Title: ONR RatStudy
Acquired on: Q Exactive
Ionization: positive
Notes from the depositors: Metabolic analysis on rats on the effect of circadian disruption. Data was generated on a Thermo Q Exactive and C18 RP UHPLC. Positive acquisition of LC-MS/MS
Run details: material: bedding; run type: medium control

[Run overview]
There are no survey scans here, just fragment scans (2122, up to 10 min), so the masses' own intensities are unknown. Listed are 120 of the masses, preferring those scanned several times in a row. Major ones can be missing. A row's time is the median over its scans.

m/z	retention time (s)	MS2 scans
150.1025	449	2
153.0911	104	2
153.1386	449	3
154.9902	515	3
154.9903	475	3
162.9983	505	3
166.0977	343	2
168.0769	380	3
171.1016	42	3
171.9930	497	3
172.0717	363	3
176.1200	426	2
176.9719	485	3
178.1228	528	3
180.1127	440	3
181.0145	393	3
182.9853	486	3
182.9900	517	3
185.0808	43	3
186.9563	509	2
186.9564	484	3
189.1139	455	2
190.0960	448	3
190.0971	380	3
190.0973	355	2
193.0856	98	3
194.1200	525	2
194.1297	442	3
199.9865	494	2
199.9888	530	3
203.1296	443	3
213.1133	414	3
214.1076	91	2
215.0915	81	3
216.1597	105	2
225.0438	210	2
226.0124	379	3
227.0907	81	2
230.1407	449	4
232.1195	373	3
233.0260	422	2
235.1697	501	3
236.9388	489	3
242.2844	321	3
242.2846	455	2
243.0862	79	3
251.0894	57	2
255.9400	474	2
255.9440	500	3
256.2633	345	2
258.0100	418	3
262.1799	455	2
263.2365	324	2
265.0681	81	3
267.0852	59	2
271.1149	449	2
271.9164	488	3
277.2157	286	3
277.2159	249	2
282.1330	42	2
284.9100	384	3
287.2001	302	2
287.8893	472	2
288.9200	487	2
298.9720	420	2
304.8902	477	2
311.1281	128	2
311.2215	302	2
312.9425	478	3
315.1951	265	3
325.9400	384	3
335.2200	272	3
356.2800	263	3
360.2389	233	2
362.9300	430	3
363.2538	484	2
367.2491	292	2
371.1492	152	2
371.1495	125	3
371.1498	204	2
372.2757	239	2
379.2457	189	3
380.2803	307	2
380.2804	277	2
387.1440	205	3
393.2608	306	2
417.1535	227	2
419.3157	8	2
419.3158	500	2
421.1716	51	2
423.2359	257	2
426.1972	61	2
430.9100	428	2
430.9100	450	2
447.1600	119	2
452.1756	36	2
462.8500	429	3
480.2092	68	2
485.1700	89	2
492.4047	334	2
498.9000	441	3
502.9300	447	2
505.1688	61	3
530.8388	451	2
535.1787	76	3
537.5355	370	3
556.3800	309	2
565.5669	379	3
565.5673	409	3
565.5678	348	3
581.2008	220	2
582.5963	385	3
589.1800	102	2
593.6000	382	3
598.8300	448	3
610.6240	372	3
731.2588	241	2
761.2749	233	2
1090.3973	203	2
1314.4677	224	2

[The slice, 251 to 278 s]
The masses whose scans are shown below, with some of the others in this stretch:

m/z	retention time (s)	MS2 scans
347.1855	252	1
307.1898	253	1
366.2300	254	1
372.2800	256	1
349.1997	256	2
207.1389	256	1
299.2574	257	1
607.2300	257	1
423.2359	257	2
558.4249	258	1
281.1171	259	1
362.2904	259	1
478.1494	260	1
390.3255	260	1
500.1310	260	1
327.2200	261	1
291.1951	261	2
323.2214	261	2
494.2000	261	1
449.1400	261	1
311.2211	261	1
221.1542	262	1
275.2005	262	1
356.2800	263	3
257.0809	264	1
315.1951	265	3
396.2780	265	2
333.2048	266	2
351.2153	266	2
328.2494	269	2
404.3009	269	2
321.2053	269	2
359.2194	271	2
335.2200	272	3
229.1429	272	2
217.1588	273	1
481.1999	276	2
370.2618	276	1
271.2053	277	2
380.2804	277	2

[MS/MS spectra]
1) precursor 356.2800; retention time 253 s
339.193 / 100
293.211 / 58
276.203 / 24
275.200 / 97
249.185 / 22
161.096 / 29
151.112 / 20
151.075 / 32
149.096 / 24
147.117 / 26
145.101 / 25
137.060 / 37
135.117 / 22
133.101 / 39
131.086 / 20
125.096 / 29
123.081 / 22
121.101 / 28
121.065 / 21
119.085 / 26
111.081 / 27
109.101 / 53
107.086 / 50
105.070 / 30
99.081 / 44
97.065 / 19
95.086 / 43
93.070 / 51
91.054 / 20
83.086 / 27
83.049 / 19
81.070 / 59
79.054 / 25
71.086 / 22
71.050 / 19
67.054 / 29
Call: Likely formula C20H34O4 ([M+NH4]+, ion C20H38NO4+). Estimated probability 0.96.
Peaks: 67.054 = C5H7+; 71.050 = C4H7O+; 71.086 = C5H11+; 79.054 = C6H7+; 81.070 = C6H9+; 83.049 = C5H7O+; 83.086 = C6H11+; 91.054 = C7H7+; 93.070 = C7H9+; 95.086 = C7H11+; 97.065 = C6H9O+; 99.081 = C6H11O+; 105.070 = C8H9+; 107.086 = C8H11+; 109.101 = C8H13+; 111.081 = C7H11O+; 119.085 = C9H11+; 121.065 = C8H9O+; 121.101 = C9H13+; 123.081 = C8H11O+; 125.096 = C8H13O+; 131.086 = C10H11+; 133.101 = C10H13+; 135.117 = C10H15+; 137.060 = C8H9O2+; 145.101 = C11H13+; 147.117 = C11H15+; 149.096 = C10H13O+; 151.075 = C9H11O2+; 151.112 = C10H15O+; 161.096 = C11H13O+; 275.200 = C18H27O2+; 293.211 = C18H29O3+

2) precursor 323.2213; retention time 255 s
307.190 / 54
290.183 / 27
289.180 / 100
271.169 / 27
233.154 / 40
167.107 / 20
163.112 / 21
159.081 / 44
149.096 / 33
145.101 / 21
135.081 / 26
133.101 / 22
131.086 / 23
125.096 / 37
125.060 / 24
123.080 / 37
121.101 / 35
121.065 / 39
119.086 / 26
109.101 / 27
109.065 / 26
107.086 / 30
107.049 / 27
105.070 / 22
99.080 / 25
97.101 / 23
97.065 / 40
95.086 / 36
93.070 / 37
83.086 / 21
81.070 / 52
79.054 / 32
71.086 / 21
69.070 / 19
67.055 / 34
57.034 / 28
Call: The ion is C19H31O4+. Estimated probability 1.00.
Peaks: 57.034 = C3H5O+; 67.055 = C5H7+; 69.070 = C5H9+; 71.086 = C5H11+; 79.054 = C6H7+; 81.070 = C6H9+; 83.086 = C6H11+; 93.070 = C7H9+; 95.086 = C7H11+; 97.065 = C6H9O+; 97.101 = C7H13+; 99.080 = C6H11O+; 105.070 = C8H9+; 107.049 = C7H7O+; 107.086 = C8H11+; 109.065 = C7H9O+; 109.101 = C8H13+; 119.086 = C9H11+; 121.065 = C8H9O+; 121.101 = C9H13+; 123.080 = C8H11O+; 125.060 = C7H9O2+; 125.096 = C8H13O+; 131.086 = C10H11+; 133.101 = C10H13+; 135.081 = C9H11O+; 145.101 = C11H13+; 149.096 = C10H13O+; 159.081 = C11H11O+; 163.112 = C11H15O+; 167.107 = C10H15O2+; 233.154 = C15H21O2+ (C4H10O2 lost); 271.169 = C18H23O2+; 289.180 = C18H25O3+; 307.190 = C18H27O4+ (CH4 lost)

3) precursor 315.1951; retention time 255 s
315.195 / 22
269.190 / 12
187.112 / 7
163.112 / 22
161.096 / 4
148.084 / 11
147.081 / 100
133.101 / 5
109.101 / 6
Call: The ion is C20H27O3+. Estimated probability 1.00.
Peaks: 109.101 = C8H13+; 133.101 = C10H13+; 147.081 = C10H11O+; 161.096 = C11H13O+; 163.112 = C11H15O+; 187.112 = C13H15O+; 269.190 = C19H25O+ (CH2O2 lost); 315.195 = C20H27O3+ (precursor)

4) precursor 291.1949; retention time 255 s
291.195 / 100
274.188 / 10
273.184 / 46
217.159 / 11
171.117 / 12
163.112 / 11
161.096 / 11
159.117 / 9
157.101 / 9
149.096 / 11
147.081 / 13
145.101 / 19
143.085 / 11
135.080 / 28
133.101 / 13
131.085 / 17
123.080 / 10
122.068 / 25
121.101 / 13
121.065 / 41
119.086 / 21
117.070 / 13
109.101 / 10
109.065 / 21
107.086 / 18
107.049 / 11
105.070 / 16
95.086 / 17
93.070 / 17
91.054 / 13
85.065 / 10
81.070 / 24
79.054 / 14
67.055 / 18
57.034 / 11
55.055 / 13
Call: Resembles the [M+H-2H2O]+ spectrum of FA 18:2;O3 (m/z 293.2111); the precursor differs by -H2. That gives C18H27O3+. The scaffold is a hypothesis.
Peaks: 55.055 = C4H7+; 67.055 = C5H7+; 79.054 = C6H7+; 81.070 = C6H9+; 91.054 = C7H7+; 93.070 = C7H9+; 95.086 = C7H11+; 105.070 = C8H9+; 107.049 = C7H7O+; 107.086 = C8H11+; 109.065 = C7H9O+; 109.101 = C8H13+; 117.070 = C9H9+; 119.086 = C9H11+; 121.065 = C8H9O+; 121.101 = C9H13+; 123.080 = C8H11O+; 131.085 = C10H11+; 133.101 = C10H13+; 135.080 = C9H11O+; 143.085 = C11H11+; 145.101 = C11H13+; 147.081 = C10H11O+; 149.096 = C10H13O+; 157.101 = C12H13+; 159.117 = C12H15+; 161.096 = C11H13O+; 163.112 = C11H15O+; 171.117 = C13H15+; 273.184 = C18H25O2+ (H2O lost); 291.195 = C18H27O3+ (precursor)

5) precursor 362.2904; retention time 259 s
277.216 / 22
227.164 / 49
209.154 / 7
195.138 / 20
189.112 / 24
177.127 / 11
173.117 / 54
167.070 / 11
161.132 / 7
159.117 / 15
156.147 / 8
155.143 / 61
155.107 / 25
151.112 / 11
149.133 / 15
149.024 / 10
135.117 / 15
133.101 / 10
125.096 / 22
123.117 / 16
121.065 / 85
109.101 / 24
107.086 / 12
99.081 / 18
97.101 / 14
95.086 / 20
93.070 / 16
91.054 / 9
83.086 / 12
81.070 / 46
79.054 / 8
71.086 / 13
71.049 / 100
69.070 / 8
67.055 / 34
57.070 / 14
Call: A weak lead: FA 19:1;O3, C19H36O5, [M+NH4]+. Estimated probability 0.63.
Peaks: 57.070 = C4H9+; 67.055 = C5H7+; 69.070 = C5H9+; 71.049 = C4H7O+; 71.086 = C5H11+; 79.054 = C6H7+; 81.070 = C6H9+; 83.086 = C6H11+; 91.054 = C7H7+; 93.070 = C7H9+; 95.086 = C7H11+; 97.101 = C7H13+; 99.081 = C6H11O+; 107.086 = C8H11+; 109.101 = C8H13+; 121.065 = C8H9O+; 123.117 = C9H15+; 125.096 = C8H13O+; 133.101 = C10H13+; 135.117 = C10H15+; 149.133 = C11H17+; 151.112 = C10H15O+; 155.107 = C9H15O2+; 155.143 = C10H19O+; 159.117 = C12H15+; 161.132 = C12H17+; 167.070 = C9H11O3+; 173.117 = C9H17O3+; 177.127 = C12H17O+; 189.112 = C9H17O4+; 195.138 = C12H19O2+; 277.216 = C18H29O2+

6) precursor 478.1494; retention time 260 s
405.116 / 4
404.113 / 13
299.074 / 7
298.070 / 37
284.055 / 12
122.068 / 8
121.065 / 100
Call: Candidate ion formulas, none certain: C18H28N3O10S+ 0.21.

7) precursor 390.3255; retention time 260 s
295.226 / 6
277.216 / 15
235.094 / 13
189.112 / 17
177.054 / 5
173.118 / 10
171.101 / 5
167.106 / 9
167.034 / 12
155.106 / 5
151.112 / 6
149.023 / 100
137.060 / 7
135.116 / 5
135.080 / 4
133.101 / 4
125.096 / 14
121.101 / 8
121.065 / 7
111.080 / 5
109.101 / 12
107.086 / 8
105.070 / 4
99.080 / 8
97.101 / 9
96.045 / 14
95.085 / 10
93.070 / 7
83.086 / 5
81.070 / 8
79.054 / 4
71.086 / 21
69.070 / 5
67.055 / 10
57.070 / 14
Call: Small ions: 173.118 C9H17O3+, 135.116 C10H15+, 121.101 C9H13+, 109.101 C8H13+, 107.086 C8H11+, 97.101 C7H13+, 95.085 C7H11+, 93.070 C7H9+, 81.070 C6H9+, 71.086 C5H11+, 67.055 C5H7+, 57.070 C4H9+.

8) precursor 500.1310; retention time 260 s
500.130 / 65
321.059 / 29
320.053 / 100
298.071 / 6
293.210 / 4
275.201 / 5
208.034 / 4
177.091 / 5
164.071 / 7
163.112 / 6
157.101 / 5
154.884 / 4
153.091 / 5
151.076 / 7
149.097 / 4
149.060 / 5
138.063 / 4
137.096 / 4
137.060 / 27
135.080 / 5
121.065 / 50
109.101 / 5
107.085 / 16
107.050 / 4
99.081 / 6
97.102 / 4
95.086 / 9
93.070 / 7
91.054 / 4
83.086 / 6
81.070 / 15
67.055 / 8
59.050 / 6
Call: Candidate ion formulas, none certain: C21H27NO11P+ 0.14. Small ions: 121.065 C8H9O+, 107.085 C8H11+, 99.081 C6H11O+, 95.086 C7H11+, 93.070 C7H9+, 83.086 C6H11+, 81.070 C6H9+, 67.055 C5H7+, 59.050 C3H7O+.

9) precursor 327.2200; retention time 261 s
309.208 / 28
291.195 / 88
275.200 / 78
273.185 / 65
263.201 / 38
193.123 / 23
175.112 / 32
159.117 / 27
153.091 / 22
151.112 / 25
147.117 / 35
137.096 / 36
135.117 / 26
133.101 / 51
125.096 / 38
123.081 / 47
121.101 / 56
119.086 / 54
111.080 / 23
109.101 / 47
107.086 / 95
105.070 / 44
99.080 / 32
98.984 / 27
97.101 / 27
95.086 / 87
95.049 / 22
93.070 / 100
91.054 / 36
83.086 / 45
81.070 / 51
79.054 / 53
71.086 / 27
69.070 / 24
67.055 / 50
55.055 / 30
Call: Small ions: 147.117 C11H15+, 135.117 C10H15+, 133.101 C10H13+, 121.101 C9H13+, 119.086 C9H11+, 109.101 C8H13+, 107.086 C8H11+, 105.070 C8H9+, 97.101 C7H13+, 95.086 C7H11+, 93.070 C7H9+, 91.054 C7H7+, 83.086 C6H11+, 81.070 C6H9+, 79.054 C6H7+, 71.086 C5H11+, 69.070 C5H9+, 67.055 C5H7+, 55.055 C4H7+.

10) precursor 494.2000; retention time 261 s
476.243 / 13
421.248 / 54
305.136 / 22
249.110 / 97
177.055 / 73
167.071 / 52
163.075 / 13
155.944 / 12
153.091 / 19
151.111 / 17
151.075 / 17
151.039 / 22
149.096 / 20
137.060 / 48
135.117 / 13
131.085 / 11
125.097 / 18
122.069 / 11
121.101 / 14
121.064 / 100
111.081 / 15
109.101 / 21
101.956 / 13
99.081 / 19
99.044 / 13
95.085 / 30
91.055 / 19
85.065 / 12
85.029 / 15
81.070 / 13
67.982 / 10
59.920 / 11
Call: Candidate ion formulas, none certain: C22H33NNaO10+ 0.14. Small ions: 135.117 C10H15+, 131.085 C10H11+, 125.097 C8H13O+, 121.101 C9H13+, 109.101 C8H13+, 99.044 C5H7O2+, 95.085 C7H11+, 91.055 C7H7+, 85.029 C4H5O2+, 81.070 C6H9+.

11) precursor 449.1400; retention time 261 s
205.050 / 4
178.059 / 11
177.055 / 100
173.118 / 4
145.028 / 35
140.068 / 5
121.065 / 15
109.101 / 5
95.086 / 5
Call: Candidate ion formulas, none certain: C17H25N2O12+ 0.54. The first would be C17H24N2O12 as [M+H]+. If C17H25N2O12+: fragment formulas: 205.050 C11H9O4+, 177.055 C10H9O3+, 173.118 C9H17O3+, 145.028 C9H5O2+, 121.065 C8H9O+, 109.101 C8H13+, 95.086 C7H11+.

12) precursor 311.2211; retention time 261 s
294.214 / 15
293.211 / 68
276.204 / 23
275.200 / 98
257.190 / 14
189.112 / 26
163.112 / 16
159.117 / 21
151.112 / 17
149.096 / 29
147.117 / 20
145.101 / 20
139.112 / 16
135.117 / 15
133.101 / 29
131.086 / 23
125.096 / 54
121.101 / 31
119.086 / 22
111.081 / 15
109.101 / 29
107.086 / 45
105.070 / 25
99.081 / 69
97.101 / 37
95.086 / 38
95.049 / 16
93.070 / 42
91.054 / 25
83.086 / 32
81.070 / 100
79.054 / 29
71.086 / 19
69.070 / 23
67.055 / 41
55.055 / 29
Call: The ion is C18H31O4+. Estimated probability 1.00.
Peaks: 55.055 = C4H7+; 67.055 = C5H7+; 69.070 = C5H9+; 71.086 = C5H11+; 79.054 = C6H7+; 81.070 = C6H9+; 83.086 = C6H11+; 91.054 = C7H7+; 93.070 = C7H9+; 95.049 = C6H7O+; 95.086 = C7H11+; 97.101 = C7H13+; 99.081 = C6H11O+; 105.070 = C8H9+; 107.086 = C8H11+; 109.101 = C8H13+; 111.081 = C7H11O+; 119.086 = C9H11+; 121.101 = C9H13+; 125.096 = C8H13O+; 131.086 = C10H11+; 133.101 = C10H13+; 135.117 = C10H15+; 139.112 = C9H15O+; 145.101 = C11H13+; 147.117 = C11H15+; 149.096 = C10H13O+; 151.112 = C10H15O+; 159.117 = C12H15+; 163.112 = C11H15O+; 189.112 = C9H17O4+; 257.190 = C18H25O+ (3 H2O lost); 275.200 = C18H27O2+ (2 H2O lost); 293.211 = C18H29O3+ (H2O lost)

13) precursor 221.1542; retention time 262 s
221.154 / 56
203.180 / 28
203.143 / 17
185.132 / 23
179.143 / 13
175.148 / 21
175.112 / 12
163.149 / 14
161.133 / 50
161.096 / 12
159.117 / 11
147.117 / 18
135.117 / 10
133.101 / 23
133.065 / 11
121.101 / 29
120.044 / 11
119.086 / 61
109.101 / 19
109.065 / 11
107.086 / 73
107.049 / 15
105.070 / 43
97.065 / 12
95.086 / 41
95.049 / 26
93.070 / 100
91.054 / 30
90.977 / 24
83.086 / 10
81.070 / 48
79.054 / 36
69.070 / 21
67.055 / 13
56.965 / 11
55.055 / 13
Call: The ion is C14H21O2+. Estimated probability 1.00.
Peaks: 55.055 = C4H7+; 67.055 = C5H7+; 69.070 = C5H9+; 79.054 = C6H7+; 81.070 = C6H9+; 83.086 = C6H11+; 91.054 = C7H7+; 93.070 = C7H9+; 95.049 = C6H7O+; 95.086 = C7H11+; 97.065 = C6H9O+; 105.070 = C8H9+; 107.049 = C7H7O+; 107.086 = C8H11+; 109.065 = C7H9O+; 109.101 = C8H13+; 119.086 = C9H11+; 121.101 = C9H13+; 133.065 = C9H9O+ (C5H12O lost); 133.101 = C10H13+ (C4H8O2 lost); 135.117 = C10H15+ (C4H6O2 lost); 147.117 = C11H15+ (C3H6O2 lost); 159.117 = C12H15+ (C2H6O2 lost); 161.096 = C11H13O+ (C3H8O lost); 161.133 = C12H17+ (C2H4O2 lost); 163.149 = C12H19+ (C2H2O2 lost); 175.112 = C12H15O+ (C2H6O lost); 175.148 = C13H19+ (CH2O2 lost); 179.143 = C12H19O+ (C2H2O lost); 185.132 = C14H17+ (2 H2O lost); 203.143 = C14H19O+ (H2O lost); 221.154 = C14H21O2+ (precursor)

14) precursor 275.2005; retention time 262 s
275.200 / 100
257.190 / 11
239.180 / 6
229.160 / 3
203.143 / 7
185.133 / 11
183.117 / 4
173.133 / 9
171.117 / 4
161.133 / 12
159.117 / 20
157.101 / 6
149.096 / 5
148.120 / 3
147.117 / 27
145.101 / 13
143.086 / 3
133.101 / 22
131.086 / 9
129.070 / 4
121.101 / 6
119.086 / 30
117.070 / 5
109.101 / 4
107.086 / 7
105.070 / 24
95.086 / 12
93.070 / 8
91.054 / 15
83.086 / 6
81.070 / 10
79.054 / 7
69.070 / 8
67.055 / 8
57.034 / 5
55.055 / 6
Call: The ion is C18H27O2+. Estimated probability 1.00. Class: Fatty Acyls.
Peaks: 55.055 = C4H7+; 57.034 = C3H5O+; 67.055 = C5H7+; 69.070 = C5H9+; 79.054 = C6H7+; 81.070 = C6H9+; 83.086 = C6H11+; 91.054 = C7H7+; 93.070 = C7H9+; 95.086 = C7H11+; 105.070 = C8H9+; 107.086 = C8H11+; 109.101 = C8H13+; 117.070 = C9H9+; 119.086 = C9H11+; 121.101 = C9H13+; 129.070 = C10H9+; 131.086 = C10H11+; 133.101 = C10H13+; 143.086 = C11H11+; 145.101 = C11H13+; 147.117 = C11H15+; 149.096 = C10H13O+; 157.101 = C12H13+; 159.117 = C12H15+; 161.133 = C12H17+; 171.117 = C13H15+; 173.133 = C13H17+; 185.133 = C14H17+ (C4H10O2 lost); 203.143 = C14H19O+ (C4H8O lost); 229.160 = C16H21O+ (C2H6O lost); 239.180 = C18H23+ (2 H2O lost); 257.190 = C18H25O+ (H2O lost); 275.200 = C18H27O2+ (precursor)

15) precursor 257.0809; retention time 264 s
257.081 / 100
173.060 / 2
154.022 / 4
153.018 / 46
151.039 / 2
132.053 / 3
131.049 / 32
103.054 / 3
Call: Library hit: Pinocembrin; C15H12O4; [M+H]+; c1ccccc1C1CC(=O)c2c(O)cc(O)cc2O1. (Flavonoids).
Peaks: 103.054 = C8H7+; 131.049 = C9H7O+; 151.039 = C8H7O3+; 153.018 = C7H5O4+; 173.060 = C11H9O2+ (C4H4O2 lost); 257.081 = C15H13O4+ (precursor)

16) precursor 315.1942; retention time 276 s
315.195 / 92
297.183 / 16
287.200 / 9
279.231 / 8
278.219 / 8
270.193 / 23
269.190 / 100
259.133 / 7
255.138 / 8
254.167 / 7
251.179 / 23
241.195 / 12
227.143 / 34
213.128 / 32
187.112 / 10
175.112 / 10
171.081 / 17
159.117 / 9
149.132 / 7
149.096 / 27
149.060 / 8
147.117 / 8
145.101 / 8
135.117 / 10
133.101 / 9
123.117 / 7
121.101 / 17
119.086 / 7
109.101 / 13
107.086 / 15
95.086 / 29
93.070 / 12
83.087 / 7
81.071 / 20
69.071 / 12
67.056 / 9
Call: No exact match. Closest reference: 7-hydroxy-1,4a-dimethyl-9-oxo-7-propan-2-yl-2,3,4,4b,5,6,10,10a-octahydrophenanthrene-1-carboxylic acid, CC(C)C1(O)C=C2C(=O)CC3C(C)(C(=O)O)CCCC3(C)C2CC1 ([M+H-H2O]+ 317.2111), shifted by -2.0157 (-H2). That gives C20H27O3+. The link is tentative.
Peaks: 93.070 = C7H9+; 95.086 = C7H11+; 107.086 = C8H11+; 109.101 = C8H13+; 119.086 = C9H11+; 121.101 = C9H13+; 123.117 = C9H15+; 133.101 = C10H13+; 135.117 = C10H15+; 145.101 = C11H13+; 147.117 = C11H15+; 149.096 = C10H13O+; 159.117 = C12H15+; 175.112 = C12H15O+; 187.112 = C13H15O+; 213.128 = C15H17O+; 227.143 = C16H19O+ (C4H8O2 lost); 241.195 = C18H25+ (C2H2O3 lost); 251.179 = C19H23+ (CH2O2 + H2O lost); 259.133 = C16H19O3+ (C4H8 lost); 269.190 = C19H25O+ (CH2O2 lost); 315.195 = C20H27O3+ (precursor)

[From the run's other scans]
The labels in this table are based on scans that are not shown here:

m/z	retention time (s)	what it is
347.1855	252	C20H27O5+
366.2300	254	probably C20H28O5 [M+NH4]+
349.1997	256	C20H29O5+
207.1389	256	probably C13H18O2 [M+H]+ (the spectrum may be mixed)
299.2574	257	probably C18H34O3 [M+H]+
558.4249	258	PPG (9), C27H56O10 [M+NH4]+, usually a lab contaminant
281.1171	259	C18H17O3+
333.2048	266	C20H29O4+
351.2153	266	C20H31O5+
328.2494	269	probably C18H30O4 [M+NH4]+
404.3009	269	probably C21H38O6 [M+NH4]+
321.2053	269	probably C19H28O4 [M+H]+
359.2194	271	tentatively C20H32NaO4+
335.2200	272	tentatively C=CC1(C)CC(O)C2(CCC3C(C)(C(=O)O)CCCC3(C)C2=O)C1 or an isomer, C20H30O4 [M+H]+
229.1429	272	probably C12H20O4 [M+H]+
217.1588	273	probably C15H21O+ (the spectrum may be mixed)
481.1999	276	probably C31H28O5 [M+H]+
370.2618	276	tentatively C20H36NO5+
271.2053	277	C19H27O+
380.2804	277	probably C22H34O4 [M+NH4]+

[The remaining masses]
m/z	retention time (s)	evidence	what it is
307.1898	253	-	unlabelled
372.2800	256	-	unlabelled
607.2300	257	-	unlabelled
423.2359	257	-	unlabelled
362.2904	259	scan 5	tentatively FA 19:1;O3, C19H36O5 [M+NH4]+
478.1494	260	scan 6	unlabelled
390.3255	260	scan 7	unlabelled
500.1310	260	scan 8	unlabelled
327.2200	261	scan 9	unlabelled
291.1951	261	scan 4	C18H27O3+
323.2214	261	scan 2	C19H31O4+
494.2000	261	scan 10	unlabelled
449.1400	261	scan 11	unlabelled
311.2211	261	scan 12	C18H31O4+
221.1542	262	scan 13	C14H21O2+
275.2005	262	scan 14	C18H27O2+
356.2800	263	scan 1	probably C20H34O4 [M+NH4]+
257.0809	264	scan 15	putatively Pinocembrin, C15H12O4 [M+H]+
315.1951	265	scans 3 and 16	C20H27O3+
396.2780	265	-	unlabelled